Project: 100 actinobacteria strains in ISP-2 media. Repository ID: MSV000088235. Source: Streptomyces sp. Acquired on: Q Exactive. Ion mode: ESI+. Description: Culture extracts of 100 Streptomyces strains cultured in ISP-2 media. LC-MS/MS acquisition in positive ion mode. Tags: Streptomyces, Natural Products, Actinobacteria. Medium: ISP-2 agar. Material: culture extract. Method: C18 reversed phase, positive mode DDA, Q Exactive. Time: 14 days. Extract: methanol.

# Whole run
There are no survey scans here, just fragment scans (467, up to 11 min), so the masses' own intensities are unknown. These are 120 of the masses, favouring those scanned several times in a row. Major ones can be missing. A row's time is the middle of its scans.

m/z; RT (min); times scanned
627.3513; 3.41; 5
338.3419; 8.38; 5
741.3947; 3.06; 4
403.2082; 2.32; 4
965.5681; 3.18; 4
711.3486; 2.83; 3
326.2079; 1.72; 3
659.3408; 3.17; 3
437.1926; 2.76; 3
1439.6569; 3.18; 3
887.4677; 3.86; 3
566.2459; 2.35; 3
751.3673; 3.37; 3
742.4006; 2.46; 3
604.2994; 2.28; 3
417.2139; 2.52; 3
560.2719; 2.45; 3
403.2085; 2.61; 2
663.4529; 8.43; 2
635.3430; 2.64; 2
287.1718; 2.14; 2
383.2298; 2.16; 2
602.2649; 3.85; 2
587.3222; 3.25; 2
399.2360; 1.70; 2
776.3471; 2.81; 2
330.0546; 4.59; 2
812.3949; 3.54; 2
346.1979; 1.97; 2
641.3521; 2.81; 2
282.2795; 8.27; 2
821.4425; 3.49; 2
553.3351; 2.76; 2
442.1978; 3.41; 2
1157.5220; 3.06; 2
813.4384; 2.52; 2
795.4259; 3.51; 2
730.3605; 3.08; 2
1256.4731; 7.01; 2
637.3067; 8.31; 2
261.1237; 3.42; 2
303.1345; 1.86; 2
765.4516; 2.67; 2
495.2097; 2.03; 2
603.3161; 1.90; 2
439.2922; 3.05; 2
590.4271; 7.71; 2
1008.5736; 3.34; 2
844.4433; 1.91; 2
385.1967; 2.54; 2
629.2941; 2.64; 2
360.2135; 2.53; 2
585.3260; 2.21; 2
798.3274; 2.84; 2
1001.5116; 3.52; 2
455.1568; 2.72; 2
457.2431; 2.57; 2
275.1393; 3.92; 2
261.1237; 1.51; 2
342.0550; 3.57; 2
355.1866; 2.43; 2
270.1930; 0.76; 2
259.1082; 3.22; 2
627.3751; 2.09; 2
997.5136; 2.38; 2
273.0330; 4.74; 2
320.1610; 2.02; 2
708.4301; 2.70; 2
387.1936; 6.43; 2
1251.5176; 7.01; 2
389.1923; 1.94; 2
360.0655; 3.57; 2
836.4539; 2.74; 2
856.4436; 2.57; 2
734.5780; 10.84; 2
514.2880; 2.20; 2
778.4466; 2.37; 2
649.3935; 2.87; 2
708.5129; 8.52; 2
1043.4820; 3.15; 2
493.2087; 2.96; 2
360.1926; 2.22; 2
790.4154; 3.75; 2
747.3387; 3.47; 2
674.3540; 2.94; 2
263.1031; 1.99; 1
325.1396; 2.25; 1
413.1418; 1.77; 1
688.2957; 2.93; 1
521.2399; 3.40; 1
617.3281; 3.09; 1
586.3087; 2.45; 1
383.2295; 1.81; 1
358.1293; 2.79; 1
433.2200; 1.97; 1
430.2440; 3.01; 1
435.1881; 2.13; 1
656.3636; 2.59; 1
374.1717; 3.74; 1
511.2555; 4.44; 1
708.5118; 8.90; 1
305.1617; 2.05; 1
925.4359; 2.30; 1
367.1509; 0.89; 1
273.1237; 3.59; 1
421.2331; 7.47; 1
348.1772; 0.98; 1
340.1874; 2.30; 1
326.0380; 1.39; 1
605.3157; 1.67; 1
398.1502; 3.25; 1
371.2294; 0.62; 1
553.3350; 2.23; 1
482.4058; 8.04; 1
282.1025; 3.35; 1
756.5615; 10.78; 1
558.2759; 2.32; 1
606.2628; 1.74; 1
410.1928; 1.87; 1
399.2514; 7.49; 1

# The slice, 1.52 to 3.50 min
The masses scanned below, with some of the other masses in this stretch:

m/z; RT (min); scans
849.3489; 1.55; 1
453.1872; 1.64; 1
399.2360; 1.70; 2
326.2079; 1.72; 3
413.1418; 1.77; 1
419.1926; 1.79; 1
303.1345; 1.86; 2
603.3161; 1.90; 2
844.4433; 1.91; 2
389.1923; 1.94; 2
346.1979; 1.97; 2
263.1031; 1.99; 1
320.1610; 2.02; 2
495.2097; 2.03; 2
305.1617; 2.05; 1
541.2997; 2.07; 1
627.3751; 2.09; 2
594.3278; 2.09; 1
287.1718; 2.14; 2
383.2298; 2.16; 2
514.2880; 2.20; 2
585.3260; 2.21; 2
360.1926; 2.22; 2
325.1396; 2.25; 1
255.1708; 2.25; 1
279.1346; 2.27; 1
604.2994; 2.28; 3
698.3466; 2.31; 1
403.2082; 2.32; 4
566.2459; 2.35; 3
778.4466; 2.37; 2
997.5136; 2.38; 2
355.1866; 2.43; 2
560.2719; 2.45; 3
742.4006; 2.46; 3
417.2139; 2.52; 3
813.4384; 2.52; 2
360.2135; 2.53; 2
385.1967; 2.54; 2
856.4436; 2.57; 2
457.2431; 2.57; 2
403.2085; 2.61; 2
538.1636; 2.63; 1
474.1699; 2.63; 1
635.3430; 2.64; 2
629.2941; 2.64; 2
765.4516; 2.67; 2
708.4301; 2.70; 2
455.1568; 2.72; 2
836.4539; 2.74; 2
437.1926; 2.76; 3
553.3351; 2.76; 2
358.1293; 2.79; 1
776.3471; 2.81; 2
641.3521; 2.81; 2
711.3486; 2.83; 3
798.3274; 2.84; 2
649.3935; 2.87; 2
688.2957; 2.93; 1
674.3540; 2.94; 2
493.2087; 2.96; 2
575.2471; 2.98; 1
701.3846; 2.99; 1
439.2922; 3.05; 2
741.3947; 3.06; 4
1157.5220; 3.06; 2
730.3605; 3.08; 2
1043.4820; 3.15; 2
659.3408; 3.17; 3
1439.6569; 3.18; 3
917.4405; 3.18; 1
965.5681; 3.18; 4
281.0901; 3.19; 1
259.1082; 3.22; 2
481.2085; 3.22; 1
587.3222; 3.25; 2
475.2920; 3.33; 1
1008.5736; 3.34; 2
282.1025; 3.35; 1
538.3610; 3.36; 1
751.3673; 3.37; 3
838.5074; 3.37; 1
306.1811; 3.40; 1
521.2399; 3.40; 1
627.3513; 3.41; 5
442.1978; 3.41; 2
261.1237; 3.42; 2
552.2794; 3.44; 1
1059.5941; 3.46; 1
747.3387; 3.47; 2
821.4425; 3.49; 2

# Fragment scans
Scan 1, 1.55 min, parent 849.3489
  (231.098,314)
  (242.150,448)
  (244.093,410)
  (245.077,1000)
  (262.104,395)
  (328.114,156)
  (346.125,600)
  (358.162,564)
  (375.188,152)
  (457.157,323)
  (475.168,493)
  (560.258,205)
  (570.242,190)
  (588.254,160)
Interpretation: Best ion formula, uncertain: C33H53N8O18+.
Peak formulas, by exact mass: 231.098: C9H15N2O5+; 242.150: C11H20N3O3+

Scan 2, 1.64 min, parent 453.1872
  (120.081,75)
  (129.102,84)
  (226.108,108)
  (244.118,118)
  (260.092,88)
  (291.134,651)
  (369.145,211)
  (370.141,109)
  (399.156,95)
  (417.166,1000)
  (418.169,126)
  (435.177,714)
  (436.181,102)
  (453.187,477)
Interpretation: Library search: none. Candidate ion formulas, none certain: C21H29N2O9+ 0.76. Top candidate: [M+H]+ of C21H28N2O9. If C21H29N2O9+: fragments: 435.177 C21H27N2O8+, 417.166 C21H25N2O7+, 399.156 C21H23N2O6+, 369.145 C20H21N2O5+, 291.134 C15H19N2O4+, 260.092 C14H14NO4+, 244.118 C11H18NO5+, 226.108 C11H16NO4+, 129.102 C6H13N2O+, 120.081 C8H10N+. Precursor loses H2O to 435.177, 2 H2O to 417.166, C6H10O5 to 291.134.

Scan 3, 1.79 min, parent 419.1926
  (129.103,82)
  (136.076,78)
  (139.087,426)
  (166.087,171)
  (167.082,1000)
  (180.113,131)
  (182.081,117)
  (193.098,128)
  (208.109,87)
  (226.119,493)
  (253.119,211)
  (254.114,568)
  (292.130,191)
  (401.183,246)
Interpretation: Ion C20H27N4O6+, likely [M+H]+ of C20H26N4O6; structure open.
Peak formulas, by exact mass: 129.103: C6H13N2O+; 136.076: C8H10NO+; 139.087: C7H11N2O+; 166.087: C9H12NO2+; 167.082: C8H11N2O2+; 180.113: C9H14N3O+; 182.081: C9H12NO3+; 193.098: C10H13N2O2+; 208.109: C10H14N3O2+; 226.119: C10H16N3O3+; 253.119: C12H17N2O4+; 254.114: C11H16N3O4+; 292.130: C14H18N3O4+; 401.183: C20H25N4O5+ loss of H2O

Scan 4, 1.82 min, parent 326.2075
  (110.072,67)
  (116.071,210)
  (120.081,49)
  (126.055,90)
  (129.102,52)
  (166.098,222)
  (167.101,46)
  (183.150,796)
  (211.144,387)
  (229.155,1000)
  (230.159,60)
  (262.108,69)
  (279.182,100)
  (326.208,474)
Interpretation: Ion C16H28N3O4+, likely [M+H]+ of C16H27N3O4; structure open.
Peak formulas, by exact mass: 110.072: C5H8N3+; 116.071: C5H10NO2+; 120.081: C8H10N+; 126.055: C6H8NO2+; 129.102: C6H13N2O+; 166.098: C8H12N3O+; 183.150: C10H19N2O+; 211.144: C11H19N2O2+; 229.155: C11H21N2O3+ loss of C5H7NO; 326.208: C16H28N3O4+ precursor
Structure candidates for C16H27N3O4 [M+H]+, most likely first: Pro-Ile-Pro, CCC(C)C(NC(=O)C1CCCN1)C(=O)N1CCCC1C(=O)O (20%); Pro-Pro-Ile, CCC(C)C(NC(=O)C1CCCN1C(=O)C1CCCN1)C(=O)O (11%); Pro-Leu-Pro, CC(C)CC(NC(=O)C1CCCN1)C(=O)N1CCCC1C(=O)O (8%); Pro-Pro-Leu, CC(C)CC(NC(=O)C1CCCN1C(=O)C1CCCN1)C(=O)O (5%); none of these (56%)

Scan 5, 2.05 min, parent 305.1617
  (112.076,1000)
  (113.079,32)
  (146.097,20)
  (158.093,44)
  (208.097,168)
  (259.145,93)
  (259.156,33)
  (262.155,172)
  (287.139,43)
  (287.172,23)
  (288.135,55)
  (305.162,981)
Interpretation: Best ion formula, uncertain: C15H21N4O3+.
Peak formulas, by exact mass: 112.076: C6H10NO+; 158.093: C6H12N3O2+; 208.097: C11H14NO3+ loss of C4H7N3; 262.155: C14H20N3O2+ loss of HNCO; 288.135: C15H18N3O3+ loss of NH3; 305.162: C15H21N4O3+ precursor

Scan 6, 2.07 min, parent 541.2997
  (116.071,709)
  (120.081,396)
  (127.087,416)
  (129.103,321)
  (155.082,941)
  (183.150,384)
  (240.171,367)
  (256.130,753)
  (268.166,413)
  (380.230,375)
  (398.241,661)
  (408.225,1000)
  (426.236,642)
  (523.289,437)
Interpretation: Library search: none. Candidate ion formulas, none certain: C27H42N4NaO6+ 0.08. Precursor loses H2O to 523.289. Small ions: 129.103 C6H13N2O+, 120.081 C8H10N+, 116.071 C5H10NO2+. Often a marker: 120.081 (phenylalanine immonium); isomers are possible.

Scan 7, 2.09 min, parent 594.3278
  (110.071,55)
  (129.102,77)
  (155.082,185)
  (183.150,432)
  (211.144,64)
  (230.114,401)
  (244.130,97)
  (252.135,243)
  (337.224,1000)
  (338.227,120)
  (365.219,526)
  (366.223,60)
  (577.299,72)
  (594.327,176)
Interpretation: [M+H]+ of C27H43N7O8; a weak lead is CCC(C)C(NC(=O)C1CCCN1C(=O)CNC(=O)C1CCCN1)C(=O)N1CCCC1C(=O)NC(CC(N)=O)C(=O)O or something close to it.
Peak formulas, by exact mass: 110.071: C5H8N3+; 129.102: C6H13N2O+; 155.082: C7H11N2O2+; 183.150: C10H19N2O+; 211.144: C11H19N2O2+; 230.114: C9H16N3O4+; 244.130: C10H18N3O4+; 252.135: C12H18N3O3+; 577.299: C27H41N6O8+ loss of NH3; 594.327: C27H44N7O8+ precursor

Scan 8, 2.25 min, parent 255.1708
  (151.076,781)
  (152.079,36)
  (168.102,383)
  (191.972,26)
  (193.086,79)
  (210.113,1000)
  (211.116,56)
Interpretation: Ion C13H23N2O3+, likely [M+NH4]+ of C13H19NO3; structure open.
Peak formulas, by exact mass: 151.076: C9H11O2+; 168.102: C9H14NO2+ loss of C4H9NO; 210.113: C11H16NO3+ loss of C2H7N
Structure candidates for C13H19NO3 [M+NH4]+, most likely first: CCCC(=O)NCCc1ccc(O)c(OC)c1 (in silico) (15%); COc1cc(CCNC(=O)C(C)C)ccc1O (in silico) (6%); none of these (79%)

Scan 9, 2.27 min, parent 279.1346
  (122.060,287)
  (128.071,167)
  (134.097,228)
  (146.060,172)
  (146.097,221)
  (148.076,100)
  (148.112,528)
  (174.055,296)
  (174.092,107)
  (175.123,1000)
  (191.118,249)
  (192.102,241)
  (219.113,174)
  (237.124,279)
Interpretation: Ion C14H19N2O4+, likely [M+H]+ of C14H18N2O4; structure open.
Peak formulas, by exact mass: 122.060: C7H8NO+; 128.071: C6H10NO2+; 134.097: C9H12N+; 146.060: C9H8NO+; 146.097: C10H12N+; 148.076: C9H10NO+; 148.112: C10H14N+; 174.055: C10H8NO2+; 174.092: C11H12NO+; 175.123: C11H15N2+; 191.118: C11H15N2O+ loss of C3H4O3; 192.102: C11H14NO2+ loss of C3H5NO2; 219.113: C12H15N2O2+ loss of C2H4O2; 237.124: C12H17N2O3+ loss of C2H2O

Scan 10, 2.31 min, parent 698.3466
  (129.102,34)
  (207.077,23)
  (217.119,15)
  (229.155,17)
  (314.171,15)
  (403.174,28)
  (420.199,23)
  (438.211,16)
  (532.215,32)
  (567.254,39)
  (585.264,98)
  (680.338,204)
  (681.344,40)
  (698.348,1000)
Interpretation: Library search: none. Candidate ion formulas, none certain: C35H46F2N7O6+ 0.87; C33H52N3O13+ 0.09. Top candidate: [M+H]+ of C35H45F2N7O6. If C35H46F2N7O6+: fragment formulas: 680.338 C35H44F2N7O5+, 532.215 C31H31FNO6+, 229.155 C11H21N2O3+, 217.119 C9H17N2O4+, 207.077 C10H11N2O3+, 129.102 C6H13N2O+. Precursor loses H2O to 680.338.

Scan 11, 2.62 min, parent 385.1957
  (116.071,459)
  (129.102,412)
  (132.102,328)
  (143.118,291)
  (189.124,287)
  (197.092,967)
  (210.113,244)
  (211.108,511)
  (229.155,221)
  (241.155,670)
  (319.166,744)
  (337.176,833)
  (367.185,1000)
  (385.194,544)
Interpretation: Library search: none. Candidate ion formulas, none certain: C18H29N2O7+ 0.67. Top candidate: [M+H]+ of C18H28N2O7. If C18H29N2O7+: peaks explained: 367.185 C18H27N2O6+, 337.176 C17H25N2O5+, 319.166 C17H23N2O4+, 241.155 C12H21N2O3+, 229.155 C11H21N2O3+, 211.108 C10H15N2O3+, 210.113 C11H16NO3+, 197.092 C9H13N2O3+, 189.124 C8H17N2O3+, 143.118 C7H15N2O+, 132.102 C6H14NO2+, 129.102 C6H13N2O+, 116.071 C5H10NO2+. Precursor loses H2O to 367.185.

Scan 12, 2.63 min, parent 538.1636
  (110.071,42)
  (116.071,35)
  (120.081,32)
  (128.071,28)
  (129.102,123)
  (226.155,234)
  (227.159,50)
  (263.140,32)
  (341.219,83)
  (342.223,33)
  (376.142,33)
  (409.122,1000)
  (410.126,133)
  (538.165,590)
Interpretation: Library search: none. No confident formula. Precursor loses C5H7NO3 to 409.122. Small ions: 129.102 C6H13N2O+.

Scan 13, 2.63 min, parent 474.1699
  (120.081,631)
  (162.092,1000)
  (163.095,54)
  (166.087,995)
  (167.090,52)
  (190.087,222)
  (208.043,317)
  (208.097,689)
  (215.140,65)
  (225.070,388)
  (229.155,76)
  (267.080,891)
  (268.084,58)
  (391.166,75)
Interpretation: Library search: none. Candidate ion formulas, none certain: C23H28N3O6S+ 0.12. Small ions: 120.081 C8H10N+. Often a marker: 120.081 (phenylalanine immonium); isomers are possible.

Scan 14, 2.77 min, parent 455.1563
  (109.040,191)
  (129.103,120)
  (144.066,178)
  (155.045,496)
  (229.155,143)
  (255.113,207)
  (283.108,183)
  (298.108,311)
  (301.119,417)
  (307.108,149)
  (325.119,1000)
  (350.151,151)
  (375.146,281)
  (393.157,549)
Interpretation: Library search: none. Candidate ion formulas, none certain: C22H23N4O7+ 0.57; C20H28N2O8P+ 0.15. Top candidate: [M+H]+ of C22H22N4O7. If C22H23N4O7+: fragments: 393.157 C21H21N4O4+, 350.151 C20H20N3O3+, 325.119 C18H17N2O4+, 307.108 C18H15N2O3+, 301.119 C16H17N2O4+, 298.108 C17H16NO4+, 283.108 C16H15N2O3+, 255.113 C15H15N2O2+, 155.045 C6H7N2O3+, 144.066 C6H10NO3+, 129.103 C6H13N2O+, 109.040 C5H5N2O+.

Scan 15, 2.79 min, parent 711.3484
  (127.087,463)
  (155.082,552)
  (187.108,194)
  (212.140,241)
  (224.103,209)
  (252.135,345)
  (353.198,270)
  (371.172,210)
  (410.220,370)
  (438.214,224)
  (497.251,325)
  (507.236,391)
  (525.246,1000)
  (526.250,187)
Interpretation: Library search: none. No confident formula.

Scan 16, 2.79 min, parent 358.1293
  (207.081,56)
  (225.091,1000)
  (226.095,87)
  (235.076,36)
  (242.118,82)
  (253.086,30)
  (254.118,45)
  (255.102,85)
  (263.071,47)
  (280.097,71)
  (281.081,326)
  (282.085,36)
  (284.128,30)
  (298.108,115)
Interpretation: Likely metal adduct ion.

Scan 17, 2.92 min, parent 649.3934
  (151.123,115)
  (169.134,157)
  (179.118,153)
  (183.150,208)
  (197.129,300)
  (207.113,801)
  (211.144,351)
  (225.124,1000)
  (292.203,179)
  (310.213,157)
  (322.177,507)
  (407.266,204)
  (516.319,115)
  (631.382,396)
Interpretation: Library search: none. Candidate ion formulas, none certain: C32H53N6O8+ 0.08. Precursor loses H2O to 631.382. Small ions: 151.123 C9H15N2+.

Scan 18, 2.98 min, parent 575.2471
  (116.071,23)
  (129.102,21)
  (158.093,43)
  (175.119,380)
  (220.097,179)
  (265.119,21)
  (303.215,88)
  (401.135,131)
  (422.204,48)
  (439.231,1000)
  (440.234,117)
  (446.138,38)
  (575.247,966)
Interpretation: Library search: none. Candidate ion formulas, none certain: C29H36N4NaO7+ 0.10.

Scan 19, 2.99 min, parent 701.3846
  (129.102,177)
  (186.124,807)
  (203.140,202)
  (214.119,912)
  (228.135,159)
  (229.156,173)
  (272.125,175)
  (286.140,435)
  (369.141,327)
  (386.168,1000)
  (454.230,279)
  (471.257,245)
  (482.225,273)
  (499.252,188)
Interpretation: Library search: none. No confident formula.

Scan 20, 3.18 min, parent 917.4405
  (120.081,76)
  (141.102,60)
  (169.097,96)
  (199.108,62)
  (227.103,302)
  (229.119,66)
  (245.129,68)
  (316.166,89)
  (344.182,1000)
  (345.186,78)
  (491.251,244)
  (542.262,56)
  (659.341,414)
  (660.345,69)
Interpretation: Ion C46H61N8O12+, likely [M+H]+ of C46H60N8O12; structure open. Class: Carboxylic acids and derivatives.
Peak formulas, by exact mass: 120.081: C8H10N+; 141.102: C7H13N2O+; 169.097: C8H13N2O2+; 199.108: C9H15N2O3+; 227.103: C10H15N2O4+; 245.129: C14H17N2O2+; 316.166: C17H22N3O3+

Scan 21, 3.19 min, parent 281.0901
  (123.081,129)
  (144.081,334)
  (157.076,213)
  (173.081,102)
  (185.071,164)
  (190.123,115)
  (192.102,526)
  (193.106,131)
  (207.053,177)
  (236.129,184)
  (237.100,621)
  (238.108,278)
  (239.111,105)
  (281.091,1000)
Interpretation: Ion C14H14N2NaO3+, likely [M+Na]+ of C14H14N2O3; structure open.
Peak formulas, by exact mass: 123.081: C8H11O+; 144.081: C10H10N+; 157.076: C10H9N2+; 185.071: C11H9N2O+ loss of C3H5NaO2; 207.053: C11H8N2NaO+ loss of C3H6O2; 237.100: C13H14N2NaO+ loss of CO2; 281.091: C14H14N2NaO3+ precursor

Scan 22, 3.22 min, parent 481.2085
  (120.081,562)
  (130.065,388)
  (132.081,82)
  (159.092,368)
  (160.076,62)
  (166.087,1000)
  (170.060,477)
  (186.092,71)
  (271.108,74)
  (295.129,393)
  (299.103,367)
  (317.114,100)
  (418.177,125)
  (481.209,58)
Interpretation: Ion C25H29N4O6+, likely [M+H]+ of C25H28N4O6; structure open.
Peak formulas, by exact mass: 120.081: C8H10N+; 130.065: C9H8N+; 132.081: C9H10N+; 159.092: C10H11N2+; 160.076: C10H10NO+; 166.087: C9H12NO2+; 170.060: C11H8NO+; 186.092: C12H12NO+; 271.108: C15H15N2O3+; 295.129: C14H19N2O5+; 299.103: C16H15N2O4+; 317.114: C16H17N2O5+; 418.177: C24H24N3O4+ loss of CH5NO2; 481.209: C25H29N4O6+ precursor
Structure candidates for C25H28N4O6 [M+H]+, most likely first: NC(Cc1c[nH]c2ccccc12)C(=O)NC(CCC(=O)NC(Cc1ccccc1)C(=O)O)C(=O)O (in silico) (16%); NC(Cc1c[nH]c2ccccc12)C(=O)NC(CCC(=O)O)C(=O)NC(Cc1ccccc1)C(=O)O (3%); none of these (81%)

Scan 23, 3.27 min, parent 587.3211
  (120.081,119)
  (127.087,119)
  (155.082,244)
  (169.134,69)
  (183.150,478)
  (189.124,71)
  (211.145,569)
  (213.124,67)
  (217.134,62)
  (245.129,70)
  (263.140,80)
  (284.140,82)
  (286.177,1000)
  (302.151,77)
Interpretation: Ion C29H43N6O7+, likely [M+H]+ of C29H42N6O7; structure open. Class: Polypeptides.
Peak formulas, by exact mass: 120.081: C8H10N+; 127.087: C6H11N2O+; 155.082: C7H11N2O2+; 169.134: C9H17N2O+; 183.150: C10H19N2O+; 189.124: C8H17N2O3+; 211.145: C11H19N2O2+; 213.124: C10H17N2O3+; 217.134: C13H17N2O+; 245.129: C14H17N2O2+; 263.140: C14H19N2O3+; 284.140: C16H18N3O2+; 286.177: C13H24N3O4+; 302.151: C16H20N3O3+
Structure candidates for C29H42N6O7 [M+H]+, most likely first: CC(C)CC(NC(=O)C1CCCN1C(=O)C(Cc1ccccc1)NC(=O)C1CCCN1C(=O)CN)C(=O)NCC(=O)O (in silico) (13%); CCC(C)C(NC(=O)C1CCCN1C(=O)C(Cc1ccccc1)NC(=O)C1CCCN1C(=O)CN)C(=O)NCC(=O)O (in silico) (6%); none of these (81%)

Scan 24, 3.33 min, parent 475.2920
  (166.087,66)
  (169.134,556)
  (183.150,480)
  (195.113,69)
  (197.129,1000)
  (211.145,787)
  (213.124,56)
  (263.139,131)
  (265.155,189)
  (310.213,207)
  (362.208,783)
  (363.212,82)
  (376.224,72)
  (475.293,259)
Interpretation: Ion C25H39N4O5+, likely [M+H]+ of C25H38N4O5; structure open. This scan alone may not settle the call.
Peak formulas, by exact mass: 166.087: C9H12NO2+; 169.134: C9H17N2O+; 183.150: C10H19N2O+; 195.113: C10H15N2O2+; 197.129: C10H17N2O2+; 211.145: C11H19N2O2+; 213.124: C10H17N2O3+; 263.139: C14H19N2O3+; 265.155: C14H21N2O3+; 310.213: C16H28N3O3+; 362.208: C19H28N3O4+; 376.224: C20H30N3O4+ loss of C5H9NO; 475.293: C25H39N4O5+ precursor

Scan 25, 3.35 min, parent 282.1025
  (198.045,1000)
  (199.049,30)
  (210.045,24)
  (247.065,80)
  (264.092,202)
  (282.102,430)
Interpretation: Ion C11H16N5O2S+, likely [M+H]+ of C11H15N5O2S; structure open. Class: Imidazopyrimidines.
Peak formulas, by exact mass: 198.045: C6H8N5OS+ loss of C5H8O; 247.065: C11H11N4OS+ loss of H2O + NH3; 264.092: C11H14N5OS+ loss of H2O; 282.102: C11H16N5O2S+ precursor
Structure candidates for C11H15N5O2S [M+H]+, most likely first: CSc1nc(NCC=C(C)CO)c2[nH]c(=O)[nH]c2n1 (in silico) (10%); none of these (90%)

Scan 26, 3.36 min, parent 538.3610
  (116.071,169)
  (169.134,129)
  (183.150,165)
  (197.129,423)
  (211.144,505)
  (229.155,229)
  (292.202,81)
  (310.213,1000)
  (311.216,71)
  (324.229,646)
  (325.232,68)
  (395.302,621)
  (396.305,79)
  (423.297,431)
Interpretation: Ion C27H48N5O6+, likely [M+H]+ of C27H47N5O6; structure open. Class: Polypeptides.
Peak formulas, by exact mass: 116.071: C5H10NO2+; 169.134: C9H17N2O+; 183.150: C10H19N2O+; 197.129: C10H17N2O2+; 211.144: C11H19N2O2+; 229.155: C11H21N2O3+; 292.202: C16H26N3O2+; 310.213: C16H28N3O3+; 324.229: C17H30N3O3+; 395.302: C21H39N4O3+; 423.297: C22H39N4O4+

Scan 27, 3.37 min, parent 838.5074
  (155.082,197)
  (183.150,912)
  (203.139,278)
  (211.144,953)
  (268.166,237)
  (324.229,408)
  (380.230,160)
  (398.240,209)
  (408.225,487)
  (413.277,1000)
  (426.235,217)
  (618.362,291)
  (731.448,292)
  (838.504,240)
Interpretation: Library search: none. No confident formula. Small ions: 155.082 C7H11N2O2+.

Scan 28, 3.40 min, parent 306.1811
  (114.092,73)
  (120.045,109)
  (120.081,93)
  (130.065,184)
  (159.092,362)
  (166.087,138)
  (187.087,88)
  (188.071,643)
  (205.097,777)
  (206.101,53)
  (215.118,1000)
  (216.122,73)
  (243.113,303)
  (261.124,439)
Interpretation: Ion C16H24N3O3+, likely [M+H]+ of C16H23N3O3; structure open.
Peak formulas, by exact mass: 114.092: C6H12NO+; 120.045: C7H6NO+; 120.081: C8H10N+; 130.065: C9H8N+; 159.092: C10H11N2+; 166.087: C9H12NO2+; 187.087: C11H11N2O+; 188.071: C11H10NO2+; 205.097: C11H13N2O2+; 215.118: C13H15N2O+ loss of C3H9NO2; 243.113: C14H15N2O2+; 261.124: C14H17N2O3+ loss of C2H7N
Structure candidates for C16H20N2O3 [M+NH4]+, most likely first: Trp-C5:0, CCCCC(=O)NC(Cc1c[nH]c2ccccc12)C(=O)O (12%); 3-(1H-indol-3-yl)-2-(3-methylbutanoylamino)propanoic acid, CC(C)CC(=O)NC(Cc1c[nH]c2ccccc12)C(=O)O (in silico) (5%); none of these (83%)

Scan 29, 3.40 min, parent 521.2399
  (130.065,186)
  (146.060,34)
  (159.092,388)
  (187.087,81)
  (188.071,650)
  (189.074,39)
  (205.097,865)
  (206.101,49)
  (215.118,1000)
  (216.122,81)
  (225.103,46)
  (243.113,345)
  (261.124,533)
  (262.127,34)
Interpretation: The ion is C28H33N4O6+. Class: Carboxylic acids and derivatives.
Peak formulas, by exact mass: 130.065: C9H8N+; 159.092: C10H11N2+; 187.087: C11H11N2O+; 188.071: C11H10NO2+; 205.097: C11H13N2O2+; 215.118: C13H15N2O+; 225.103: C14H13N2O+; 243.113: C14H15N2O2+; 261.124: C14H17N2O3+

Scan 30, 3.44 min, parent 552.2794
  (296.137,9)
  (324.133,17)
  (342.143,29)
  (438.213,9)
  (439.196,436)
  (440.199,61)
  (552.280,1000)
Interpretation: Ion C27H39N5NaO6+, likely [M+Na]+ of C27H39N5O6; structure open.
Structure candidates for C27H39N5O6 [M+Na]+, most likely first: CCC(C)C(NC(=O)C1CCCN1C(=O)C(Cc1ccccc1)NC(=O)C1CCCN1C(=O)CN)C(=O)O (48%); CC(C)CC(NC(=O)C1CCCN1C(=O)C(Cc1ccccc1)NC(=O)C1CCCN1C(=O)CN)C(=O)O (11%); none of these (41%)

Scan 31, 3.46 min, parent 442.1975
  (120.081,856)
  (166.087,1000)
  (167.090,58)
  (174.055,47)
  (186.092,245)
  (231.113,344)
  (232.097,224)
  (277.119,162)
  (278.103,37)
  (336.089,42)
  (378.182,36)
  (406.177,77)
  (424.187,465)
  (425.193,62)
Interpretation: The ion is C23H28N3O6+. Class: Carboxylic acids and derivatives. May be an in-source fragment.
Peak formulas, by exact mass: 120.081: C8H10N+; 166.087: C9H12NO2+; 174.055: C10H8NO2+; 186.092: C12H12NO+; 231.113: C13H15N2O2+; 232.097: C13H14NO3+; 277.119: C14H17N2O4+; 406.177: C23H24N3O4+ loss of 2 H2O; 424.187: C23H26N3O5+ loss of H2O

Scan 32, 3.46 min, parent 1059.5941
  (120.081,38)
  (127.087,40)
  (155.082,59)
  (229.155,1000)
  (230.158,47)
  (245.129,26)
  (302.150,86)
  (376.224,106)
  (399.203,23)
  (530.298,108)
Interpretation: The ion is C54H79N10O12+. Class: Polypeptides.
Peak formulas, by exact mass: 155.082: C7H11N2O2+; 229.155: C11H21N2O3+; 302.150: C16H20N3O3+

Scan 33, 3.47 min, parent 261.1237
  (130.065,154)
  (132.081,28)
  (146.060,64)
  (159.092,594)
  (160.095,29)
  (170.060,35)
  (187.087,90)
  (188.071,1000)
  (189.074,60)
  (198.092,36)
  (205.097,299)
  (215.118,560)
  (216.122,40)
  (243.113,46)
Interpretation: The ion is C14H17N2O3+. Class: Carboxylic acids and derivatives. May be an in-source fragment.
Peak formulas, by exact mass: 130.065: C9H8N+; 146.060: C9H8NO+; 159.092: C10H11N2+; 187.087: C11H11N2O+ loss of C3H6O2; 188.071: C11H10NO2+ loss of C3H7NO; 205.097: C11H13N2O2+ loss of C3H4O; 215.118: C13H15N2O+ loss of CH2O2; 243.113: C14H15N2O2+ loss of H2O

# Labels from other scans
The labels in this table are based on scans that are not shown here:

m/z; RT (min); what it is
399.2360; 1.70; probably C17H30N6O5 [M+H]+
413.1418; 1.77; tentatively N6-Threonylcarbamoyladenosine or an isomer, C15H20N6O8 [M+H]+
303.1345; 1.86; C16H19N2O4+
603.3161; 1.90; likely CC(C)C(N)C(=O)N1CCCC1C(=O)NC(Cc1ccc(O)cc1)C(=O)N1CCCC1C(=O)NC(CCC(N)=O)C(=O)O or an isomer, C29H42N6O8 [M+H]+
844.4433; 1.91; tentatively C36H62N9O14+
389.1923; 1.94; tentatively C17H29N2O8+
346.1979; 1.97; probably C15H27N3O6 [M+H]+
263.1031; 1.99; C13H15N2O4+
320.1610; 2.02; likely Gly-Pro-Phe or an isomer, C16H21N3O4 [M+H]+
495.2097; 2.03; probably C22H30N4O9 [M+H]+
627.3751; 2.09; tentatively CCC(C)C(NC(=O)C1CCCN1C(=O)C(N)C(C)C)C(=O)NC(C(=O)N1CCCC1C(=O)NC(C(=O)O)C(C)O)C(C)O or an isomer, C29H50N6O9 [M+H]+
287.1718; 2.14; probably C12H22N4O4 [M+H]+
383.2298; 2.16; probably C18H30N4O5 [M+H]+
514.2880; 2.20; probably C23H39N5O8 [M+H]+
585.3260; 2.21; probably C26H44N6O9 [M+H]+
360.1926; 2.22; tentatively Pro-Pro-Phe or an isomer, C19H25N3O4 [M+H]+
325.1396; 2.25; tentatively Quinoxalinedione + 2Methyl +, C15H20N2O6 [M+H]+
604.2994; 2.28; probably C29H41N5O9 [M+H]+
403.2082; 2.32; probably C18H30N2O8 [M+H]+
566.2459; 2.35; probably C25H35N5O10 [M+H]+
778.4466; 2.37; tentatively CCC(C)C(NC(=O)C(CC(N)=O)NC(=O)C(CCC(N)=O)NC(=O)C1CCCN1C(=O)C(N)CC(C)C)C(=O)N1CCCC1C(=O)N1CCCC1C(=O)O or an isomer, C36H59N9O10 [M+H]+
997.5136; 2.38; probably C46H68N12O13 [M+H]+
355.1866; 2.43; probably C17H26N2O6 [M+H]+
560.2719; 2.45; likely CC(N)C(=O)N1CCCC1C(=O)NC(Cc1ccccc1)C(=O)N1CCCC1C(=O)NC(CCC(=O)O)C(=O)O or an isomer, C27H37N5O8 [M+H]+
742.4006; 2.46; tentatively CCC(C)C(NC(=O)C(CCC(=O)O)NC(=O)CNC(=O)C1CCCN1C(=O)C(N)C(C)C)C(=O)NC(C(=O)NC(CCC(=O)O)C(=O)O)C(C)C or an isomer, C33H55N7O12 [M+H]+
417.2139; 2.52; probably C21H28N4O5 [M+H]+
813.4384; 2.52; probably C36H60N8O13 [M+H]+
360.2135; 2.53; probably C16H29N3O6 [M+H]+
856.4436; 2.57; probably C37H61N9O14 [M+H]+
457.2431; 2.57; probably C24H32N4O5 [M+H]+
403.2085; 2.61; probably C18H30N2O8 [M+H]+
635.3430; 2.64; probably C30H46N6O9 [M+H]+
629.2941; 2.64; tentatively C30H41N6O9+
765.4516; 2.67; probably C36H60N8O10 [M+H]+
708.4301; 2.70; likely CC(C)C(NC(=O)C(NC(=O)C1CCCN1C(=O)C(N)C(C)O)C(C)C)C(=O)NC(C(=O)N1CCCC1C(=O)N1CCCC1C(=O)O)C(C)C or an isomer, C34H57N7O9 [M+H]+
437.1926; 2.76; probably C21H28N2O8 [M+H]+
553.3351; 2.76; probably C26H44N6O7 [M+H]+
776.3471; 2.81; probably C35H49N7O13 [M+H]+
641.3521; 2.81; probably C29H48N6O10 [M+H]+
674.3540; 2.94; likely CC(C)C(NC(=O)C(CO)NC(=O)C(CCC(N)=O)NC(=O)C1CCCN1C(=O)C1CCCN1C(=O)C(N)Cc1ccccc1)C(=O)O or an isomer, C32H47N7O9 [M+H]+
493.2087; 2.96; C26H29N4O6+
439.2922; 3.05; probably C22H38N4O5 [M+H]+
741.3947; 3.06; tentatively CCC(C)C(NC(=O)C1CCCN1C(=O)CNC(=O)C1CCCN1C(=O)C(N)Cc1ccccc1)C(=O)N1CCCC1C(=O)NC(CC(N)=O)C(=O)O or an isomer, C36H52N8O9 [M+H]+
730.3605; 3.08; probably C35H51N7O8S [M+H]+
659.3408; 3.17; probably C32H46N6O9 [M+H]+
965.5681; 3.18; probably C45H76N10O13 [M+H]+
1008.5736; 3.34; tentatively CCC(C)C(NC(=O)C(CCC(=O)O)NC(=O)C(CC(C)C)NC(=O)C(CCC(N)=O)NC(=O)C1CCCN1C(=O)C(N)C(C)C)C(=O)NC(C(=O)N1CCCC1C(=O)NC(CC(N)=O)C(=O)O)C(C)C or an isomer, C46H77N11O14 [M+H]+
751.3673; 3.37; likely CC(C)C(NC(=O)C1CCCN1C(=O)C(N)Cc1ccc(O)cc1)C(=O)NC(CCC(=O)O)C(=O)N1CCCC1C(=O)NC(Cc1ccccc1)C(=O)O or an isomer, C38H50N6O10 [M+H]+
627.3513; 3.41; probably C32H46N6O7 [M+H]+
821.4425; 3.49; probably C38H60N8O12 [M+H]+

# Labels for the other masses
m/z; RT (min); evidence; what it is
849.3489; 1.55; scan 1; tentatively C33H53N8O18+
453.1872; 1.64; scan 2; unassigned
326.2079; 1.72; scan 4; probably C16H27N3O4 [M+H]+
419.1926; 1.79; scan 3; probably C20H26N4O6 [M+H]+
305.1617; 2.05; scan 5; tentatively C15H21N4O3+
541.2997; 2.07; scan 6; unassigned
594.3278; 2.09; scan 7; tentatively CCC(C)C(NC(=O)C1CCCN1C(=O)CNC(=O)C1CCCN1)C(=O)N1CCCC1C(=O)NC(CC(N)=O)C(=O)O or an isomer, C27H43N7O8 [M+H]+
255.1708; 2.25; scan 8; probably C13H19NO3 [M+NH4]+
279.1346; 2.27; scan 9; probably C14H18N2O4 [M+H]+
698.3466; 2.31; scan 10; unassigned
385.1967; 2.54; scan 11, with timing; probably [M+H-H2O]+ of the molecule that gives 403.2085 (C18H30N2O8)
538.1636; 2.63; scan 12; unassigned
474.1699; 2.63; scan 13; unassigned
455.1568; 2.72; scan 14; unassigned
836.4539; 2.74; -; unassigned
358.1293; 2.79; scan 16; probably a metal adduct ion
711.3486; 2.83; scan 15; unassigned
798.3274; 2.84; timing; probably [M+Na]+ of the molecule that gives 776.3471 (C35H49N7O13)
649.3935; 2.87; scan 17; unassigned
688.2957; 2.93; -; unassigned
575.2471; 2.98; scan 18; unassigned
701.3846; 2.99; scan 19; unassigned
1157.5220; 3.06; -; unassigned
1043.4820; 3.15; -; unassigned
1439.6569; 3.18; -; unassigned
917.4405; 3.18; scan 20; probably C46H60N8O12 [M+H]+
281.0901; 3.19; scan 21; probably C14H14N2O3 [M+Na]+
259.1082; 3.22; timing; probably [M+H]+ of the molecule that gives 281.0901 (C14H14N2O3)
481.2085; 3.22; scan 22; probably C25H28N4O6 [M+H]+
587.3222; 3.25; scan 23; probably C29H42N6O7 [M+H]+
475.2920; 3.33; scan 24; probably C25H38N4O5 [M+H]+
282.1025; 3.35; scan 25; probably C11H15N5O2S [M+H]+
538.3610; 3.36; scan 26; probably C27H47N5O6 [M+H]+
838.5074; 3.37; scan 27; unassigned
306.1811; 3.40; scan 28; probably C16H23N3O3 [M+H]+
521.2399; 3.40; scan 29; C28H33N4O6+
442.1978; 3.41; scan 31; C23H28N3O6+
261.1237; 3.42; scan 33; C14H17N2O3+
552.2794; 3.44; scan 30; probably C27H39N5O6 [M+Na]+
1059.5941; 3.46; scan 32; C54H79N10O12+
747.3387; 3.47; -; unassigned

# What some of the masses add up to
- At 2.61 min, 2 masses probably come from one molecule, C18H30N2O8: 403.2085 [M+H]+ and 385.1967 [M+H-H2O]+.
- At 2.81 min, 2 masses probably come from one molecule, C35H49N7O13: 776.3471 [M+H]+ and 798.3274 [M+Na]+.
- At 3.19 min, 2 masses probably come from one molecule, C14H14N2O3: 281.0901 [M+Na]+ and 259.1082 [M+H]+.